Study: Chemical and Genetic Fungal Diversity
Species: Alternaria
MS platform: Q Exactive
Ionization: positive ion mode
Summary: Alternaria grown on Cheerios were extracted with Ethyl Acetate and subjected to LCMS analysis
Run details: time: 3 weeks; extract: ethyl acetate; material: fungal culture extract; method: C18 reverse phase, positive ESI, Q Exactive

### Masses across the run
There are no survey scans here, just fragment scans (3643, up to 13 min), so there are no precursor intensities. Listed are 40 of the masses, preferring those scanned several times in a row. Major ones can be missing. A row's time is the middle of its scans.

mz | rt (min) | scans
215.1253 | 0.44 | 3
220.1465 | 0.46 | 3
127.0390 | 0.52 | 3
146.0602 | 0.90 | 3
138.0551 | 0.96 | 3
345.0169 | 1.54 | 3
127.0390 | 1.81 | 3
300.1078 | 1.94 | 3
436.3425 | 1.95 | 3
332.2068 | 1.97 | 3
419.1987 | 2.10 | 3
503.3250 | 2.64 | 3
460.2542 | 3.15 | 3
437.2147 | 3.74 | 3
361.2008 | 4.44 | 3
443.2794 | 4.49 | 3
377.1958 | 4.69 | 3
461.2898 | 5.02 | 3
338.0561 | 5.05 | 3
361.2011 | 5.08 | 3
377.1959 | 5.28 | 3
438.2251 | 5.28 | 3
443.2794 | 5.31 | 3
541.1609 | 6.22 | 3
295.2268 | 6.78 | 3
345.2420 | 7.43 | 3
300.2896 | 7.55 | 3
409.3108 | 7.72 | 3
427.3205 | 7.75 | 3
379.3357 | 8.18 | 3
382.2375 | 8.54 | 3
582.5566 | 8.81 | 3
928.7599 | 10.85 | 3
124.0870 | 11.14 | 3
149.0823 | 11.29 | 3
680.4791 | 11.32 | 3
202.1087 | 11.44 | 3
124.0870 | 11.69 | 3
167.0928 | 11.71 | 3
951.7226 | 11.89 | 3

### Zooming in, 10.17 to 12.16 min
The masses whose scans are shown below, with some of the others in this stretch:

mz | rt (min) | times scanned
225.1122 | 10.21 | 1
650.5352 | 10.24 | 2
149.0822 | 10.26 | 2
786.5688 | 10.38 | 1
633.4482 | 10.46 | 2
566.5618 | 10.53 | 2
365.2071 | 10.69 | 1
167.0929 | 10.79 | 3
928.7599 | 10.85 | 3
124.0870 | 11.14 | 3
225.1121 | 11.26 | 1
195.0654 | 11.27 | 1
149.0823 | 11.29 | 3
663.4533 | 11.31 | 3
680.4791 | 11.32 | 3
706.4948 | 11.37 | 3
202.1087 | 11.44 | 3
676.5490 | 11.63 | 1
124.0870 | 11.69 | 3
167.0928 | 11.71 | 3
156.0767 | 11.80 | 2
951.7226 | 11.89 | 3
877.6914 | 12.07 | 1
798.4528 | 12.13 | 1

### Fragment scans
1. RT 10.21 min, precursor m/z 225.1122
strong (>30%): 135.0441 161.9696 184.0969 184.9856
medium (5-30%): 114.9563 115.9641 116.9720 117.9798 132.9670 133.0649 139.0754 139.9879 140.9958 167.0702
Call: Ion formula C12H17O4+; adduct and structure open. This scan alone may not settle the call. Some main peaks are unassigned, so the spectrum may be mixed.

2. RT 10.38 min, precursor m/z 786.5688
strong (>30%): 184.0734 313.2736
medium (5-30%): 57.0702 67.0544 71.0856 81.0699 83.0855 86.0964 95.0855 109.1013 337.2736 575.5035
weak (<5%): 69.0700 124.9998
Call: By mass alone: 109.1013 C8H13+, 95.0855 C7H11+, 86.0964 C5H12N+, 83.0855 C6H11+, 81.0699 C6H9+, 71.0856 C5H11+, 67.0544 C5H7+, 57.0702 C4H9+.

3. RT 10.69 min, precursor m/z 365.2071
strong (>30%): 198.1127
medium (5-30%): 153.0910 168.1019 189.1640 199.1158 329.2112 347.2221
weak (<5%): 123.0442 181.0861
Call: Ranked ion formulas (unconfirmed): C19H29N2O5+ 0.22.

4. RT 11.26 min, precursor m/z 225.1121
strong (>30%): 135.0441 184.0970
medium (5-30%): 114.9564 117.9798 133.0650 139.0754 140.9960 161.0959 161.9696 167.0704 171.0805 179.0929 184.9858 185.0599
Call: Ion C12H17O4+, likely [M+H]+ of C12H16O4; structure open. Some main peaks are unassigned, so the spectrum may be mixed.

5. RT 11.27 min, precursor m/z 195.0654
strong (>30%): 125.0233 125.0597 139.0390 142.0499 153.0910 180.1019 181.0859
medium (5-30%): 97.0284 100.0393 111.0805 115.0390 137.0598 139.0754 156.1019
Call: Ion C10H11O4+, likely [M+H]+ of C10H10O4; structure open. Some main peaks are unassigned, so the spectrum may be mixed.

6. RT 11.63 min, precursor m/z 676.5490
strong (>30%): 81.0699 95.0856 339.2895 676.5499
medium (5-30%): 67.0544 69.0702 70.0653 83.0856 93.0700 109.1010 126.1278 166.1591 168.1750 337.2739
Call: Ranked ion formulas (unconfirmed): C41H74NO6+ 0.75. The first would be C41H73NO6 as [M+H]+. Under C41H74NO6+: assigned product ions: 339.2895 C21H39O3+, 337.2739 C21H37O3+, 168.1750 C11H22N+, 166.1591 C11H20N+, 126.1278 C8H16N+, 109.1010 C8H13+, 95.0856 C7H11+, 93.0700 C7H9+, 83.0856 C6H11+, 81.0699 C6H9+, 70.0653 C4H8N+, 69.0702 C5H9+, 67.0544 C5H7+.

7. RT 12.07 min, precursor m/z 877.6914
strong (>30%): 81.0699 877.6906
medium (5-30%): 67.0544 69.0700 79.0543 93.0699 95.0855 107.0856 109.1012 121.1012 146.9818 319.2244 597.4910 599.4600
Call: By mass alone: 109.1012 C8H13+, 107.0856 C8H11+, 95.0855 C7H11+, 93.0699 C7H9+, 81.0699 C6H9+, 79.0543 C6H7+, 69.0700 C5H9+, 67.0544 C5H7+.

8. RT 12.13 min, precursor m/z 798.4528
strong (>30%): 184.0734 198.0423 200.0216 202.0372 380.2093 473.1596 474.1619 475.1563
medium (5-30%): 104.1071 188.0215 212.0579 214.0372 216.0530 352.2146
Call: By mass alone: 104.1071 C5H14NO+.

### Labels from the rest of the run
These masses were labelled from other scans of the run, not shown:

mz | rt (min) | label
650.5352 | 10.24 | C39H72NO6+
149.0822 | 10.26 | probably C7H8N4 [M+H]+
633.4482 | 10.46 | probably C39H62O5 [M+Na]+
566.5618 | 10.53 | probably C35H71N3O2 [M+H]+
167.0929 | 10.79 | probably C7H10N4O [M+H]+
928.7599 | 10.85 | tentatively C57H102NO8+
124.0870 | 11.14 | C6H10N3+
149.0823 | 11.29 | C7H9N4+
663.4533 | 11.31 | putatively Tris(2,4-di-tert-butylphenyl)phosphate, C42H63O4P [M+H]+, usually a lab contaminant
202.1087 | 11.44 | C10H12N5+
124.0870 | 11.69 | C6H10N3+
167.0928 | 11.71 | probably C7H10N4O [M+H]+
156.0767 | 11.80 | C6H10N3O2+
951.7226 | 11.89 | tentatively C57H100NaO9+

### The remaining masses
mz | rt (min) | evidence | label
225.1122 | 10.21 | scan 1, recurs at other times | probably C12H17O4+ (the spectrum may be mixed) (perhaps background, or a peak's tail)
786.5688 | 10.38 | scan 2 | not assigned
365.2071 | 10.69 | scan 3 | not assigned
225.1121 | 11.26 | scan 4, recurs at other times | probably C12H16O4 [M+H]+ (the spectrum may be mixed) (perhaps background, or a peak's tail)
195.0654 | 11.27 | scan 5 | probably C10H10O4 [M+H]+ (the spectrum may be mixed)
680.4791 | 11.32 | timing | probably [M+NH4]+ of the molecule that gives 663.4533 (putatively Tris(2,4-di-tert-butylphenyl)phosphate), usually a lab contaminant
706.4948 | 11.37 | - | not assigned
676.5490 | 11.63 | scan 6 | not assigned
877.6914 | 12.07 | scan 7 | not assigned
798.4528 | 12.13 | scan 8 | not assigned

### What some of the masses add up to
- At 11.31 min, 2 masses probably come from one molecule, putatively Tris(2,4-di-tert-butylphenyl)phosphate (C42H63O4P), usually a lab contaminant: 663.4533 [M+H]+ and 680.4791 [M+NH4]+.